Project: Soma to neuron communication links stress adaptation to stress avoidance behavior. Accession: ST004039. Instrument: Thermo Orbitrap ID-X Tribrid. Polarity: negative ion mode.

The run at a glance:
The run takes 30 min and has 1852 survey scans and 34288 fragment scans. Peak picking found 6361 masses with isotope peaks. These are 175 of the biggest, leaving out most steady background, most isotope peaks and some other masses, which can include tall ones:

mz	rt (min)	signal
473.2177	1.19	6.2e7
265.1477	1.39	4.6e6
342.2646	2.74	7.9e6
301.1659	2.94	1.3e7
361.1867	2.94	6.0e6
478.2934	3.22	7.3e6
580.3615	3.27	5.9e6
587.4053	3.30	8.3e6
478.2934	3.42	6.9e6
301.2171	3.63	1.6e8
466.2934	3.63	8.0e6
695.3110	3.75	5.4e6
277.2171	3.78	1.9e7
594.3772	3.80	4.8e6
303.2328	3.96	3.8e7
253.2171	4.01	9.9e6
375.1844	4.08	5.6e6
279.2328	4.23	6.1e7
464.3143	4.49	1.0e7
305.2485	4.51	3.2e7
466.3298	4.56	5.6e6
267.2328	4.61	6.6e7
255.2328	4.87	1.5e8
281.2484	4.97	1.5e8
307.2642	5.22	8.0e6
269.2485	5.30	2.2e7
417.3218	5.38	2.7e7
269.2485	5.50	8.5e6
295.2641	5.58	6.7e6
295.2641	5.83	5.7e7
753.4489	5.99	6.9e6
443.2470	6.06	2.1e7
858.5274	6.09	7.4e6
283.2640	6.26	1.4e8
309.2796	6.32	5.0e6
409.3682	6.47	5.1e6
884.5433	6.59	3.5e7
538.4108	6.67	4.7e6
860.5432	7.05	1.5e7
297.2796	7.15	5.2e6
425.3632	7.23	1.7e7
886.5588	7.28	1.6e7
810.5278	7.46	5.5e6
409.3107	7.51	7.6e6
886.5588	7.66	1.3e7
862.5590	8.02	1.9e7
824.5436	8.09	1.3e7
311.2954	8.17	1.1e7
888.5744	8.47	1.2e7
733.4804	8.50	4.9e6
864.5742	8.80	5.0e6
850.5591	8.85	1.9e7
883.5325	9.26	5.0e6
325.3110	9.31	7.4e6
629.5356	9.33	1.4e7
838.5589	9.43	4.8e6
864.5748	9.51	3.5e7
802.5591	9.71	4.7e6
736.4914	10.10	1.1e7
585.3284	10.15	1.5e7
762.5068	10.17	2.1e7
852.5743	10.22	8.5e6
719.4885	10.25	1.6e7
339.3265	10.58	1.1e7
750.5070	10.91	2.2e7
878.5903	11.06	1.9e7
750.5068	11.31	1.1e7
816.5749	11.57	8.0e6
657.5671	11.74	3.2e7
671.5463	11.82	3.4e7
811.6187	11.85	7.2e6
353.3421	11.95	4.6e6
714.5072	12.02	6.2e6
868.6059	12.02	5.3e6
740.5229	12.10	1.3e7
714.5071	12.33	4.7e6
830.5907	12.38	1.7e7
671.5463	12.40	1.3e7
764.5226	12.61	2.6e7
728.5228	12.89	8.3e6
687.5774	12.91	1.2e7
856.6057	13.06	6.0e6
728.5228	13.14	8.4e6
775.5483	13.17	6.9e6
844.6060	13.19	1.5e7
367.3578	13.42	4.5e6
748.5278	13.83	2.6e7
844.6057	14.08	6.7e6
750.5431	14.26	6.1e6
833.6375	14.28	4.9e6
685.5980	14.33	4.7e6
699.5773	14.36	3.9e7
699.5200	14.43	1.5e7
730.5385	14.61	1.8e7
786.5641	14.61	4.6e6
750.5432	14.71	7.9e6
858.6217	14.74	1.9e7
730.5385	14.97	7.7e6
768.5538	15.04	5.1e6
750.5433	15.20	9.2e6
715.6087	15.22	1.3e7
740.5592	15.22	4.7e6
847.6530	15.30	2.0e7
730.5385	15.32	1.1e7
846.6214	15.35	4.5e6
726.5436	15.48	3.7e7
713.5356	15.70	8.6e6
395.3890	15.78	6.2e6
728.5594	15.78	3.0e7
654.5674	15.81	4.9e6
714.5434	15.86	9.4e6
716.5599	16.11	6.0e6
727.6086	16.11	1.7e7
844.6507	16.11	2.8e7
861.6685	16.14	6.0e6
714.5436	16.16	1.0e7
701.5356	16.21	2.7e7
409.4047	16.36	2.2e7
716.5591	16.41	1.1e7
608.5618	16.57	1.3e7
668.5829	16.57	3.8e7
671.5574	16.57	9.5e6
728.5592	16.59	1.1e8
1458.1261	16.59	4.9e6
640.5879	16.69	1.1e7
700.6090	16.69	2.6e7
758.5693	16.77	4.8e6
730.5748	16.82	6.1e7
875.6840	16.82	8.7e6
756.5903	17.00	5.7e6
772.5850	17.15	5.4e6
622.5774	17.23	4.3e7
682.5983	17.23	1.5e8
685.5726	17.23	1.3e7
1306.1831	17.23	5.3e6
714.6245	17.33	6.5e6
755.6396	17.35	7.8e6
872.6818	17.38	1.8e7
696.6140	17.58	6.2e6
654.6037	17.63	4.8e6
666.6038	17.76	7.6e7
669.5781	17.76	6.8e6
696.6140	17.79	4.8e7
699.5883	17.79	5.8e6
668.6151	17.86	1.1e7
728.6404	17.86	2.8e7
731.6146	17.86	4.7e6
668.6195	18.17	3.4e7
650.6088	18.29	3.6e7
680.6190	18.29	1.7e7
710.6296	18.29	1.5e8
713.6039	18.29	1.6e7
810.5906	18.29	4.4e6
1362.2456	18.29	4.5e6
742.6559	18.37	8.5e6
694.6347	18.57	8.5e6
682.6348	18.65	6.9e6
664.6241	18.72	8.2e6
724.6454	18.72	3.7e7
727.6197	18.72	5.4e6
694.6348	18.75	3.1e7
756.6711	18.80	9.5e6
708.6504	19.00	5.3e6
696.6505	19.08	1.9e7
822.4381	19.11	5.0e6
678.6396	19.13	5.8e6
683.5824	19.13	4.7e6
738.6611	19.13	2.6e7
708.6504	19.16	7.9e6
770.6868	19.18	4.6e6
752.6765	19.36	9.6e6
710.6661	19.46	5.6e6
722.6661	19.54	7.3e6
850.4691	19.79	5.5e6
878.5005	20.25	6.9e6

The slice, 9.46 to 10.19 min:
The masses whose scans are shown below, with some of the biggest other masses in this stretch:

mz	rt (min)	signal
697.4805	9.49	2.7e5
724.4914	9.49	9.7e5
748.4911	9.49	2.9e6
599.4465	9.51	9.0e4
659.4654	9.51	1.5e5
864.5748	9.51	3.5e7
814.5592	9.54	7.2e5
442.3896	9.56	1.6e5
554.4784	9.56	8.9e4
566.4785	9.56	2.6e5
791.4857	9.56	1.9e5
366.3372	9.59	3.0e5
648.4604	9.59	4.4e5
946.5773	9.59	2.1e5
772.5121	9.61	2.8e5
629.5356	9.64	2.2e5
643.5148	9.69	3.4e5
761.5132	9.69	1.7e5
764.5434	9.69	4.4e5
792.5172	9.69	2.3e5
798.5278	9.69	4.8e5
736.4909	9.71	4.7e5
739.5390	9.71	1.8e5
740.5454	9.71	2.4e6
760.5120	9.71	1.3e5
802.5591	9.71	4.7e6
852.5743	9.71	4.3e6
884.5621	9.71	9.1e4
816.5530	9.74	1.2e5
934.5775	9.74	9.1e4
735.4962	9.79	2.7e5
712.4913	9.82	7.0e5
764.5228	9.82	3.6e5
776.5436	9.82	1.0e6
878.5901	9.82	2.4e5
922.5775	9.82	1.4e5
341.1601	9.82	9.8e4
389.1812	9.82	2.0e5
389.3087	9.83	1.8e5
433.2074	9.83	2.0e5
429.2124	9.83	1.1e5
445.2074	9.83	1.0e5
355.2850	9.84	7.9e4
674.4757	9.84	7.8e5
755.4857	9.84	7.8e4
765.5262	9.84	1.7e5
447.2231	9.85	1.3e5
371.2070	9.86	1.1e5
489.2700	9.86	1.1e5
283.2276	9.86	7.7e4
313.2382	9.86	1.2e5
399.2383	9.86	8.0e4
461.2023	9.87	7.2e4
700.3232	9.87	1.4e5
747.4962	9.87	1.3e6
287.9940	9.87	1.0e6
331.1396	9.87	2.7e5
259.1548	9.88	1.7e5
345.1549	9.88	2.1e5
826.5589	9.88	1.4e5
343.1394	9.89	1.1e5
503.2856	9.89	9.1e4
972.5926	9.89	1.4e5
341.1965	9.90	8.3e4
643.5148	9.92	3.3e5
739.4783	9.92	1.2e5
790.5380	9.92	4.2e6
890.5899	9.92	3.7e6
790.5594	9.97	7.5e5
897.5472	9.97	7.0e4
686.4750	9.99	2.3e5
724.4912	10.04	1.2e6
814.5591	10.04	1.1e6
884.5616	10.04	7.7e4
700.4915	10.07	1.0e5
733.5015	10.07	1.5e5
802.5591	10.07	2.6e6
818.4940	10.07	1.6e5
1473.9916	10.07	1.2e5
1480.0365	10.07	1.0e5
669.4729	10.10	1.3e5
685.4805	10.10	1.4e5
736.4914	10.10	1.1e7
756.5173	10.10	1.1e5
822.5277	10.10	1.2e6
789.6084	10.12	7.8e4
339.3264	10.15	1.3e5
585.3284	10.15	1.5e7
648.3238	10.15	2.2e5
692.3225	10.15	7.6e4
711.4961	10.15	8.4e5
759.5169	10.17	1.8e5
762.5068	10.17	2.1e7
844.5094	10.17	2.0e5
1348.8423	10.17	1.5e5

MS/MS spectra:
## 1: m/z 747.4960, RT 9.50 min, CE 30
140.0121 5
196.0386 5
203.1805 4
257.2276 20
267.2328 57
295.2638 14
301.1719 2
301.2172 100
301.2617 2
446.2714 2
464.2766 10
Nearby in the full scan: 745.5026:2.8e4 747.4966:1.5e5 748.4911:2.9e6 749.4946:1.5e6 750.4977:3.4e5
C43H72O8P-; most likely C43H73O8P as [M-H]-. No structure assigned. Class: Glycerophospholipids.
Peaks:
- 301.2172 = C20H29O2-
- 295.2638 = C19H35O2-
- 267.2328 = C17H31O2-
- 257.2276 = C19H29-
Ranked candidates for C43H73O8P [M-H]-:
- CCC=CCC=CCC=CCC=CCC=CCCCC(=O)OC(COC(=O)CCCCCCCC=CCCCCCCCCC)COP(=O)(O)OC (0.07)
- CCC=CCC=CCC=CCC=CCC=CCCCC(=O)OC(COC(=O)CCCCCCCC=CCCCCCCCC)COP(=O)(O)OCC (0.06)
- CCC=CCC=CCC=CCC=CCC=CCCCC(=O)OC(COC(=O)CCCCCCCC=CCCCCCCC)COP(=O)(O)OCCC (in silico) (0.03)
- not listed (0.84)

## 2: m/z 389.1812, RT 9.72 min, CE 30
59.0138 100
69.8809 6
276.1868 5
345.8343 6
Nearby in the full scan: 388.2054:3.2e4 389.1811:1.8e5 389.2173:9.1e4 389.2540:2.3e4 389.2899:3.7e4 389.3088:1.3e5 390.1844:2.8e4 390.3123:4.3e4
Ion formula probably C18H29O9-. The spectrum may be mixed.
Peaks:
- 59.0138 = C2H3O2-

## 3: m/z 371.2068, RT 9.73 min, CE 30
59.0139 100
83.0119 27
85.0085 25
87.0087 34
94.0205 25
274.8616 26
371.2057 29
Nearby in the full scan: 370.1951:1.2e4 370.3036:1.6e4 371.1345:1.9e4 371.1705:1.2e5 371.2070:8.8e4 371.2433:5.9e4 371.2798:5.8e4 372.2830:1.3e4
Ion formula probably C19H31O7-. The spectrum may be mixed.
Peaks:
- 371.2057 = C19H31O7- precursor
- 87.0087 = C3H3O3-
- 59.0139 = C2H3O2-

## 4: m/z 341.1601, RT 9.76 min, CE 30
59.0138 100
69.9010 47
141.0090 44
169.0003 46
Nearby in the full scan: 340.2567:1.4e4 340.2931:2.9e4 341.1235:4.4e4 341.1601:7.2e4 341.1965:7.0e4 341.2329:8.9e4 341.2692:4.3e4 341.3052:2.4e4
Ion formula probably C17H25O7-. The spectrum may be mixed.

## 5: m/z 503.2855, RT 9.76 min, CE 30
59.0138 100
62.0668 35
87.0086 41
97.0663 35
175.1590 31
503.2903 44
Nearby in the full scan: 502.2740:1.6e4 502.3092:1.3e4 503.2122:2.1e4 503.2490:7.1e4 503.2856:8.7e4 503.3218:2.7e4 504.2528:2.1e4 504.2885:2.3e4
Ion formula probably C25H43O10-. This ion alone may not settle the call. The spectrum may be mixed.
Peaks:
- 503.2903 = C25H43O10- precursor
- 97.0663 = C6H9O-
- 87.0086 = C3H3O3-
- 59.0138 = C2H3O2-

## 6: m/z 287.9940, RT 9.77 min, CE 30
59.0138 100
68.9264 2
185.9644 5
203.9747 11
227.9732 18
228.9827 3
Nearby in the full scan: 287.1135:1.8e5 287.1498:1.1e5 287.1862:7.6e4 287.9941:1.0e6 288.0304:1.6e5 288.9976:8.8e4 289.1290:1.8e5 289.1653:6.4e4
Precursor loses C2H4O2 to 227.9732. Ranked ion formulas (unconfirmed): C8H8N3O5P2- 0.81. Top candidate: [M-H]- of C8H9N3O5P2. Under C8H8N3O5P2-: peaks explained: 227.9732 C6H4N3O3P2-, 59.0138 C2H3O2-.

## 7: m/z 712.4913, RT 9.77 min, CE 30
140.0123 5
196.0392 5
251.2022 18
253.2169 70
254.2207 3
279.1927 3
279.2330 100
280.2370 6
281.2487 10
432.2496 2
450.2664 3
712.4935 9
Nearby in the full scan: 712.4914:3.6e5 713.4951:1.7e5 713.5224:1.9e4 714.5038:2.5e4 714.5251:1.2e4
Lipid: PE 16:1_18:2 (C39H72NO8P, [M-H]-).
Peaks:
- 712.4935 = C39H71NO8P- precursor
- 281.2487 = C18H33O2-
- 279.2330 = C18H31O2-
- 253.2169 = C16H29O2-
- 251.2022 = C16H27O2-
- 140.0123 = C2H7NO4P-

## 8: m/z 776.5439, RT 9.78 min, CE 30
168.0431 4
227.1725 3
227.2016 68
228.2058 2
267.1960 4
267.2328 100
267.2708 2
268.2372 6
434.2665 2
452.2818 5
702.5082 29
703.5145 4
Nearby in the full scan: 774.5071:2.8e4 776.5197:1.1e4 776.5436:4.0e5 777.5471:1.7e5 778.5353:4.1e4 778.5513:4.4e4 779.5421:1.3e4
Lipid: PC 14:0_17:1 (C39H76NO8P, [M+CH3COO]-).
Peaks:
- 702.5082 = C38H73NO8P-
- 267.2328 = C17H31O2-
- 227.2016 = C14H27O2-

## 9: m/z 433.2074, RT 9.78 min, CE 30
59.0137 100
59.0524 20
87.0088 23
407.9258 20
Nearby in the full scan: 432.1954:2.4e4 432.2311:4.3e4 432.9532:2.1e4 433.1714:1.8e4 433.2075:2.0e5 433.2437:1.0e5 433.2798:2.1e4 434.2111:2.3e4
Ion formula probably C20H33O10-.
Peaks:
- 87.0088 = C3H3O3-
- 59.0137 = C2H3O2-

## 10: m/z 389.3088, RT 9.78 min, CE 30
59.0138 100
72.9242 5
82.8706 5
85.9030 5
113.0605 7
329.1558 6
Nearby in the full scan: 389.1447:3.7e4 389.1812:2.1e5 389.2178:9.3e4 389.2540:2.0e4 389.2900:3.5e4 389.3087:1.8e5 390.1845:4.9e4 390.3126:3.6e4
Ranked ion formulas (unconfirmed): C22H45O3S- 0.26. The spectrum may be mixed.

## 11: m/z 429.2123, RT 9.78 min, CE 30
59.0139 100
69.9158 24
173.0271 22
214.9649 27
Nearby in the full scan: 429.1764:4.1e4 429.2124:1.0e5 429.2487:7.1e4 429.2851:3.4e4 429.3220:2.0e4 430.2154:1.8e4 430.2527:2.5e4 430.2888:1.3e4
Ion formula probably C21H33O9-. This scan alone may not settle the call. The spectrum may be mixed.
Peaks:
- 59.0139 = C2H3O2-

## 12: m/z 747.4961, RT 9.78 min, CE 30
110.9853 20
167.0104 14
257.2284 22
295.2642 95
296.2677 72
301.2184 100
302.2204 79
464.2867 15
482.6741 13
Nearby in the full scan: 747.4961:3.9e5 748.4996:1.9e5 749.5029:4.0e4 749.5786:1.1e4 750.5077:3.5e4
The ion is C43H72O8P-.

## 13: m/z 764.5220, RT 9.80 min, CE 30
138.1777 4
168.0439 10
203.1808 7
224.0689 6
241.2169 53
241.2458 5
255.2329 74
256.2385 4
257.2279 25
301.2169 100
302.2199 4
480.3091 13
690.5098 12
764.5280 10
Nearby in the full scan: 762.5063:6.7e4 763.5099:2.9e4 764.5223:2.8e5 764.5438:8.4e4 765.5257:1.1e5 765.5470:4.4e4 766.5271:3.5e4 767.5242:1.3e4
The ion is C43H75NO8P-. Class: Glycerophospholipids.
Peaks:
- 764.5280 = C43H75NO8P- precursor
- 480.3091 = C23H47NO7P-
- 301.2169 = C20H29O2-
- 257.2279 = C19H29-
- 255.2329 = C16H31O2-
- 241.2169 = C15H29O2-
- 224.0689 = C7H15NO5P-
- 203.1808 = C15H23-
- 168.0439 = C4H11NO4P-

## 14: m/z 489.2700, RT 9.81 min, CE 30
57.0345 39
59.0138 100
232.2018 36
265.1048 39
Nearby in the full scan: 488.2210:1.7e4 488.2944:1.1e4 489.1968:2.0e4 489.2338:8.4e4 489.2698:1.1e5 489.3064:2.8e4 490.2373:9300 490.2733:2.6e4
Ion formula probably C24H41O10-. This scan alone may not settle the call. The spectrum may be mixed.
Peaks:
- 59.0138 = C2H3O2-
- 57.0345 = C3H5O-

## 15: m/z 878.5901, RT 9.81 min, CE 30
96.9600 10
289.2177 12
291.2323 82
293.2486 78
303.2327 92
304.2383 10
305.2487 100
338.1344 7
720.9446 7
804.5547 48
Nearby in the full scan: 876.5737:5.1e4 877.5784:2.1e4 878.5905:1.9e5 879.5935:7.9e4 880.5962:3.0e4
phosphatidylcholine; PC 39:6; C47H82NO8P; [M+CH3COO]-. Only the total of carbons and double bonds is known.
Peaks:
- 804.5547 = C46H79NO8P-
- 305.2487 = C20H33O2-
- 303.2327 = C20H31O2-
- 293.2486 = C19H33O2-
- 291.2323 = C19H31O2-
- 289.2177 = C19H29O2-

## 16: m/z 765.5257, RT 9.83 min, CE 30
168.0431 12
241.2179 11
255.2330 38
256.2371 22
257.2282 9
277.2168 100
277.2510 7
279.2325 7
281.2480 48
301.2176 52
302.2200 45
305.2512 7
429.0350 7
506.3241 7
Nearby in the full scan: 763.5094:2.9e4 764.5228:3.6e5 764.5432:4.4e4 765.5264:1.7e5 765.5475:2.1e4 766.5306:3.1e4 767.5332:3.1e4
Tentatively CCC=CCC=CCC=CCC=CCC=CCCCC(=O)OCC(COP(=O)(O)OCCN(C)C)OC(=O)CCCCCCCCCCCCCCC or a related isomer (C43H76NO8P, [M-H]-). Class: Glycerophospholipids. What was isolated is the M+1 isotope of that ion.

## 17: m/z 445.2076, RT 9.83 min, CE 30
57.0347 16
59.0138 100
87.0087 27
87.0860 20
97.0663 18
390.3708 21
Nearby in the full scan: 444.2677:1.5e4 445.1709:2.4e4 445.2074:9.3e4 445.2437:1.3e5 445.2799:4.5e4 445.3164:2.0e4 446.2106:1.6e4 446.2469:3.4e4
Ion formula probably C21H33O10-. This scan alone may not settle the call. The spectrum may be mixed.
Peaks:
- 97.0663 = C6H9O-
- 87.0087 = C3H3O3-
- 59.0138 = C2H3O2-
- 57.0347 = C3H5O-

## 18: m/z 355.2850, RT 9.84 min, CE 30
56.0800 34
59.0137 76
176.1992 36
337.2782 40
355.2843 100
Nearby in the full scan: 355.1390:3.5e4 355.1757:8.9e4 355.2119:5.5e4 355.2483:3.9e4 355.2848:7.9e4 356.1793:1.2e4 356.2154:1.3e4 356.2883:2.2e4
The ion is C21H39O4-. The spectrum may be mixed.

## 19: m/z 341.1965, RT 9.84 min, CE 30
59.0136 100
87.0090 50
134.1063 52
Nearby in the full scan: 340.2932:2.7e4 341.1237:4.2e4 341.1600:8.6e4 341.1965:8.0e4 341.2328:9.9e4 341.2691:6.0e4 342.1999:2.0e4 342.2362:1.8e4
Ion formula probably C18H29O6-. The spectrum may be mixed.
Peaks:
- 87.0090 = C3H3O3-
- 59.0136 = C2H3O2-

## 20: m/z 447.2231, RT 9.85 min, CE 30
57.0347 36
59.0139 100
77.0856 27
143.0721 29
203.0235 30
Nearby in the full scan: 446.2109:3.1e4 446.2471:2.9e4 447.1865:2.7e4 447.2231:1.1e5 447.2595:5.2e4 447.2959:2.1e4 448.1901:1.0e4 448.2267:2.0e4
Ion formula probably C21H35O10-.
Peaks:
- 143.0721 = C7H11O3-
- 59.0139 = C2H3O2-
- 57.0347 = C3H5O-

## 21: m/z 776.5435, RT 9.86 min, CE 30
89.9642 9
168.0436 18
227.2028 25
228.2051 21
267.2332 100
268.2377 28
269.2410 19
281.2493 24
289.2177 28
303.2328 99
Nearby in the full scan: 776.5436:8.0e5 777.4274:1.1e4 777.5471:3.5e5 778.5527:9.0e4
C41H79NO10P-; most likely C40H78NO8P as [M+HCOO]-. No structure assigned. Class: Glycerophospholipids.
Peaks:
- 303.2328 = C20H31O2-
- 289.2177 = C19H29O2-
- 281.2493 = C18H33O2-
- 267.2332 = C17H31O2-
- 168.0436 = C4H11NO4P-

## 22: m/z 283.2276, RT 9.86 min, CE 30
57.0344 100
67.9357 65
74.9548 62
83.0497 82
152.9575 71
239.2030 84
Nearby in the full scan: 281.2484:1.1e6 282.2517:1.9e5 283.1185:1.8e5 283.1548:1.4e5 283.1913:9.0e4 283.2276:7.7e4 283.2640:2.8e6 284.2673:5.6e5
Ion formula probably C17H31O3-. The spectrum may be mixed.

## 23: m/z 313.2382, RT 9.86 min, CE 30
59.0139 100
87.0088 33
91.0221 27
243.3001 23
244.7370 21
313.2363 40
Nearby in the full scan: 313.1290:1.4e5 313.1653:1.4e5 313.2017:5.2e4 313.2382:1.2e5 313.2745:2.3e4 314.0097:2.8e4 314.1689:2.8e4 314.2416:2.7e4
The ion is C18H33O4-.
Peaks:
- 313.2363 = C18H33O4- precursor
- 87.0088 = C3H3O3-
- 59.0139 = C2H3O2-

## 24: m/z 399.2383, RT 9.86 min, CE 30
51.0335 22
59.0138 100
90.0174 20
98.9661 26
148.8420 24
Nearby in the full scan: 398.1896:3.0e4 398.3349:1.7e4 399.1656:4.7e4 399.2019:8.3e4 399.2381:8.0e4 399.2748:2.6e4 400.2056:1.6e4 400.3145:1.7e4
The ion is C21H35O7-.
Peaks:
- 59.0138 = C2H3O2-

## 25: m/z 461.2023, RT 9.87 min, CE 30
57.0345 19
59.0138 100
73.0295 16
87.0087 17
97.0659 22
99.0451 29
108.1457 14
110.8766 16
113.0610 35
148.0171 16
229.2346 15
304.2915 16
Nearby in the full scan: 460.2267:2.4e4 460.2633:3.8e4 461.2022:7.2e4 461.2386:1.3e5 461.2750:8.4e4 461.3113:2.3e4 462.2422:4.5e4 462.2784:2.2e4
The ion is C21H33O11-.
Peaks:
- 113.0610 = C6H9O2-
- 99.0451 = C5H7O2-
- 97.0659 = C6H9O-
- 87.0087 = C3H3O3-
- 73.0295 = C3H5O2-
- 59.0138 = C2H3O2-
- 57.0345 = C3H5O-

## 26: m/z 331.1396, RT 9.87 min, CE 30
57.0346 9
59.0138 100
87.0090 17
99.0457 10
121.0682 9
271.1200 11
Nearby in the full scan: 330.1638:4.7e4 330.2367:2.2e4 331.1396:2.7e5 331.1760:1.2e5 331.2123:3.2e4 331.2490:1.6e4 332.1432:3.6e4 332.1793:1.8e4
The ion is C15H23O8-.
Peaks:
- 99.0457 = C5H7O2-
- 87.0090 = C3H3O3-
- 59.0138 = C2H3O2-
- 57.0346 = C3H5O-

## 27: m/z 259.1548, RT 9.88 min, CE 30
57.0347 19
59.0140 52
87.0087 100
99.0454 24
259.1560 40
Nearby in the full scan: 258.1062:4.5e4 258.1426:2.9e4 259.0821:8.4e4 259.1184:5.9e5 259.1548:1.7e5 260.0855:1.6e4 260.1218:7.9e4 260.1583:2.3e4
The ion is C13H23O5-.
Peaks:
- 259.1560 = C13H23O5- precursor
- 99.0454 = C5H7O2-
- 87.0087 = C3H3O3-
- 59.0140 = C2H3O2-
- 57.0347 = C3H5O-

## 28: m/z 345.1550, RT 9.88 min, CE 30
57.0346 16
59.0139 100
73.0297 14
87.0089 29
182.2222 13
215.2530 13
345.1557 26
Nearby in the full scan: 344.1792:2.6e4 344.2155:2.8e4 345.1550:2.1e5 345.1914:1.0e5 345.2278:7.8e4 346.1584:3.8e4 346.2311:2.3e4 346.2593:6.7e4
The ion is C16H25O8-.
Peaks:
- 345.1557 = C16H25O8- precursor
- 87.0089 = C3H3O3-
- 73.0297 = C3H5O2-
- 59.0139 = C2H3O2-
- 57.0346 = C3H5O-

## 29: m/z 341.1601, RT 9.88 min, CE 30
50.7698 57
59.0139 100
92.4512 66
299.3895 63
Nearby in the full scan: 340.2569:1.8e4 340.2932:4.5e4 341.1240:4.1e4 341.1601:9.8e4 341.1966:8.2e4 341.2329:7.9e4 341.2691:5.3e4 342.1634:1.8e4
The ion is C17H25O7-. This scan alone may not settle the call. The spectrum may be mixed.

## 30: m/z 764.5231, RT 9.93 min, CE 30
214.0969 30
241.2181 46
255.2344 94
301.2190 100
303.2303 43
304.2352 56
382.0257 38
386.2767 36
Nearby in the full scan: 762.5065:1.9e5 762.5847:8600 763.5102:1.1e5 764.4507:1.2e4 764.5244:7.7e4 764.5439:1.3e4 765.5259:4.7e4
The ion is C43H75NO8P-. This scan alone may not settle the call.

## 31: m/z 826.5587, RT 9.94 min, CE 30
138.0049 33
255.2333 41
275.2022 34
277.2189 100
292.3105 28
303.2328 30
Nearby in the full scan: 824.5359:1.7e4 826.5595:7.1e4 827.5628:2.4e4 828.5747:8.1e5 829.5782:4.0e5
Ion formula probably C45H81NO10P-.
Peaks:
- 303.2328 = C20H31O2-
- 275.2022 = C18H27O2-
- 255.2333 = C16H31O2-
- 138.0049 = C2H4NO6-

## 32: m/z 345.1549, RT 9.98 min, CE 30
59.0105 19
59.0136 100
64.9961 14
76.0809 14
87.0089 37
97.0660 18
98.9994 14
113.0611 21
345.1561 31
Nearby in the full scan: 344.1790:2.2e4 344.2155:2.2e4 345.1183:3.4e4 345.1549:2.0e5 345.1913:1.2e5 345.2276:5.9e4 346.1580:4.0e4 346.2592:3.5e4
The ion is C16H25O8-. This scan alone may not settle the call. The spectrum may be mixed.
Peaks:
- 345.1561 = C16H25O8- precursor
- 113.0611 = C6H9O2-
- 97.0660 = C6H9O-
- 87.0089 = C3H3O3-
- 59.0136 = C2H3O2-

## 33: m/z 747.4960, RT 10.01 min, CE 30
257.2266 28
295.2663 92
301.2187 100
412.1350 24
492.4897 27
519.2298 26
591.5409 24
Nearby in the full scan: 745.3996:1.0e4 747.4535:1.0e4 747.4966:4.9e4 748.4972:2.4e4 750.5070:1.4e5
Ion formula probably C43H72O8P-. This scan alone may not settle the call.

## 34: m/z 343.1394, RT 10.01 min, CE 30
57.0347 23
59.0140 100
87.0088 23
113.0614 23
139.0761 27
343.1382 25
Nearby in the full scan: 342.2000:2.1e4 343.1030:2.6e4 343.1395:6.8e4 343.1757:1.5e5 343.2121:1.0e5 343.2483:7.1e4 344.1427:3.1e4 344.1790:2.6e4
No confident match or formula. The spectrum may be mixed.

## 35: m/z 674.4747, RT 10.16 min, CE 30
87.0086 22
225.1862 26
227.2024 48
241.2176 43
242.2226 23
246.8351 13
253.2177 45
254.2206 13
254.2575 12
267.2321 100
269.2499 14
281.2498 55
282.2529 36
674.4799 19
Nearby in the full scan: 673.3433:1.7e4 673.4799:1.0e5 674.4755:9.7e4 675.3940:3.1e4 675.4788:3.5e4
C36H69NO8P-; most likely C36H70NO8P as [M-H]-. No structure assigned. Class: Glycerophospholipids.
Peaks:
- 674.4799 = C36H69NO8P- precursor
- 267.2321 = C17H31O2-
- 253.2177 = C16H29O2-
- 241.2176 = C15H29O2-
- 227.2024 = C14H27O2-
- 225.1862 = C14H25O2-
- 87.0086 = C3H3O3-

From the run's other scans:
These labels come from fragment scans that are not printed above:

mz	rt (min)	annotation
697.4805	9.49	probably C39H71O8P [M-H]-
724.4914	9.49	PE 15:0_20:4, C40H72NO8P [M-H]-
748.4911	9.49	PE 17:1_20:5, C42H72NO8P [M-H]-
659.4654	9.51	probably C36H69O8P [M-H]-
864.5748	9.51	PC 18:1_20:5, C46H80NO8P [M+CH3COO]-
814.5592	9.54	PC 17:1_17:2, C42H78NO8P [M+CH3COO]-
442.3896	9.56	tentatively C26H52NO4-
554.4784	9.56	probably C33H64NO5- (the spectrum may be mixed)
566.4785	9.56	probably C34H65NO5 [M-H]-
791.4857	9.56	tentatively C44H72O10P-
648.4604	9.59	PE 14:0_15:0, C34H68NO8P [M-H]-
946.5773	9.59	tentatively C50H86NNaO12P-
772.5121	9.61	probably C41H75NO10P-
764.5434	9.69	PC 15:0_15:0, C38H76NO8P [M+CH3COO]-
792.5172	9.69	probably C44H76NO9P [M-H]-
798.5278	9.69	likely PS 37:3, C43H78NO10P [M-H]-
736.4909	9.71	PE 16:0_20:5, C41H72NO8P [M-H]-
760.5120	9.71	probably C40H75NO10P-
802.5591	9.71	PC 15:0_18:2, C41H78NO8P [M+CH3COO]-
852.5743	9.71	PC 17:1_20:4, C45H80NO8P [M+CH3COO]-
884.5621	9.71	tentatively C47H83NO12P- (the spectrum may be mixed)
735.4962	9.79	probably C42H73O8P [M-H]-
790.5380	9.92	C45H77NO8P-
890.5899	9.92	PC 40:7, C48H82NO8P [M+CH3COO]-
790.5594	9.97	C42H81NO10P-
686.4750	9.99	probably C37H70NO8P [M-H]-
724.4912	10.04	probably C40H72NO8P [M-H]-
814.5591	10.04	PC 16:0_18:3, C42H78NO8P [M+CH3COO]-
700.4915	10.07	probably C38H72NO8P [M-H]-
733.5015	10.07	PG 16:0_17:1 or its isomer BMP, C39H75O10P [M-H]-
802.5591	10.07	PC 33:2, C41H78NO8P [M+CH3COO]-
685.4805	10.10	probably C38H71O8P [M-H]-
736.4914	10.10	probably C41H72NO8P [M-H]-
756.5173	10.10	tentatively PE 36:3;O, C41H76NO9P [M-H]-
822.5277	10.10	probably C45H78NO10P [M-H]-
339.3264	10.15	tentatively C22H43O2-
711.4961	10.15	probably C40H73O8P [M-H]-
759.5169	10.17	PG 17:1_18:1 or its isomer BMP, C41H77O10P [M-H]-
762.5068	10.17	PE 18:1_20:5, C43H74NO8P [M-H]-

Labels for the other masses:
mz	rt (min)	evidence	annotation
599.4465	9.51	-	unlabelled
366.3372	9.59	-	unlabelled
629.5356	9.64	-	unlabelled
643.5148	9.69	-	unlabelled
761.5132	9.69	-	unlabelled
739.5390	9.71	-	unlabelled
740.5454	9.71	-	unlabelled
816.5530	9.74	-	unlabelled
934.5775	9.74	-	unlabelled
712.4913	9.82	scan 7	PE 16:1_18:2, C39H72NO8P [M-H]-
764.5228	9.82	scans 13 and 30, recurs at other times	C43H75NO8P- (perhaps background, or a peak's tail)
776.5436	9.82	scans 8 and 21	PC 14:0_17:1, C39H76NO8P [M+CH3COO]-
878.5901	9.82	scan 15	PC 39:6, C47H82NO8P [M+CH3COO]-
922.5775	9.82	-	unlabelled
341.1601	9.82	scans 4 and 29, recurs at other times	tentatively C17H25O7- (the spectrum may be mixed) (perhaps background, or a peak's tail)
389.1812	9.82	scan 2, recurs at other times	tentatively C18H29O9- (the spectrum may be mixed) (perhaps background, or a peak's tail)
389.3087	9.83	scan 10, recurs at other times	unlabelled (perhaps background, or a peak's tail)
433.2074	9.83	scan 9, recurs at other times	tentatively C20H33O10- (perhaps background, or a peak's tail)
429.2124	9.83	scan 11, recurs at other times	tentatively C21H33O9- (the spectrum may be mixed) (perhaps background, or a peak's tail)
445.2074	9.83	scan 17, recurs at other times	tentatively C21H33O10- (the spectrum may be mixed) (perhaps background, or a peak's tail)
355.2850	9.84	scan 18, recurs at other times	probably C21H39O4- (the spectrum may be mixed) (perhaps background, or a peak's tail)
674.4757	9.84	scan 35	probably C36H70NO8P [M-H]-
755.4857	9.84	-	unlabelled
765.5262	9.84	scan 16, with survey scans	probably an isotope peak of 764.5228
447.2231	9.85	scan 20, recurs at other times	tentatively C21H35O10- (perhaps background, or a peak's tail)
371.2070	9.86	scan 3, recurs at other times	tentatively C19H31O7- (the spectrum may be mixed) (perhaps background, or a peak's tail)
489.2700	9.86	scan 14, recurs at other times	tentatively C24H41O10- (the spectrum may be mixed) (perhaps background, or a peak's tail)
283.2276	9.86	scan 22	tentatively C17H31O3- (the spectrum may be mixed)
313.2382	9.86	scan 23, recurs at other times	C18H33O4- (perhaps background, or a peak's tail)
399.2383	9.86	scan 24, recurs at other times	C21H35O7- (perhaps background, or a peak's tail)
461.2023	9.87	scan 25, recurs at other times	C21H33O11- (perhaps background, or a peak's tail)
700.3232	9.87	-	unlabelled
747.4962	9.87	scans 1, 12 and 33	probably C43H73O8P [M-H]-
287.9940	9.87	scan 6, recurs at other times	unlabelled (perhaps background, or a peak's tail)
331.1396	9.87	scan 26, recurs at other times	C15H23O8- (perhaps background, or a peak's tail)
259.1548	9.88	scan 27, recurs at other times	C13H23O5- (perhaps background, or a peak's tail)
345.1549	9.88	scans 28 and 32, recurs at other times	C16H25O8- (perhaps background, or a peak's tail)
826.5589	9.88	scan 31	tentatively C45H81NO10P-
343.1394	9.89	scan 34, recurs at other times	unlabelled (perhaps background, or a peak's tail)
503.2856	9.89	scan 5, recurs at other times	tentatively C25H43O10- (the spectrum may be mixed) (perhaps background, or a peak's tail)
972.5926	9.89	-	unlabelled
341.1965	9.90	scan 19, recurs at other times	tentatively C18H29O6- (the spectrum may be mixed) (perhaps background, or a peak's tail)
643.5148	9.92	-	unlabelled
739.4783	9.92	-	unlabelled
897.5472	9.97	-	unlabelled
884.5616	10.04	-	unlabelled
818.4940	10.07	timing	probably [M-H+CH3COONa]- of the molecule that gives 736.4914 (C41H72NO8P)
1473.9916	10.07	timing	probably [2M-H]- of the molecule that gives 736.4914 (C41H72NO8P)
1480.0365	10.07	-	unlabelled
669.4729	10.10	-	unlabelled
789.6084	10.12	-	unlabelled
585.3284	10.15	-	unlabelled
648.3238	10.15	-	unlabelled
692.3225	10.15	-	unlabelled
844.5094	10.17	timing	probably [M-H+CH3COONa]- of the molecule that gives 762.5068 (PE 18:1_20:5)
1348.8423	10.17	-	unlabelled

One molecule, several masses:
- At 10.10 min, 3 masses probably come from one molecule, C41H72NO8P: 736.4914 [M-H]-, 818.4940 [M-H+CH3COONa]- and 1473.9916 [2M-H]-.
- At 10.17 min, 2 masses probably come from one molecule, PE 18:1_20:5 (C43H74NO8P): 762.5068 [M-H]- and 844.5094 [M-H+CH3COONa]-.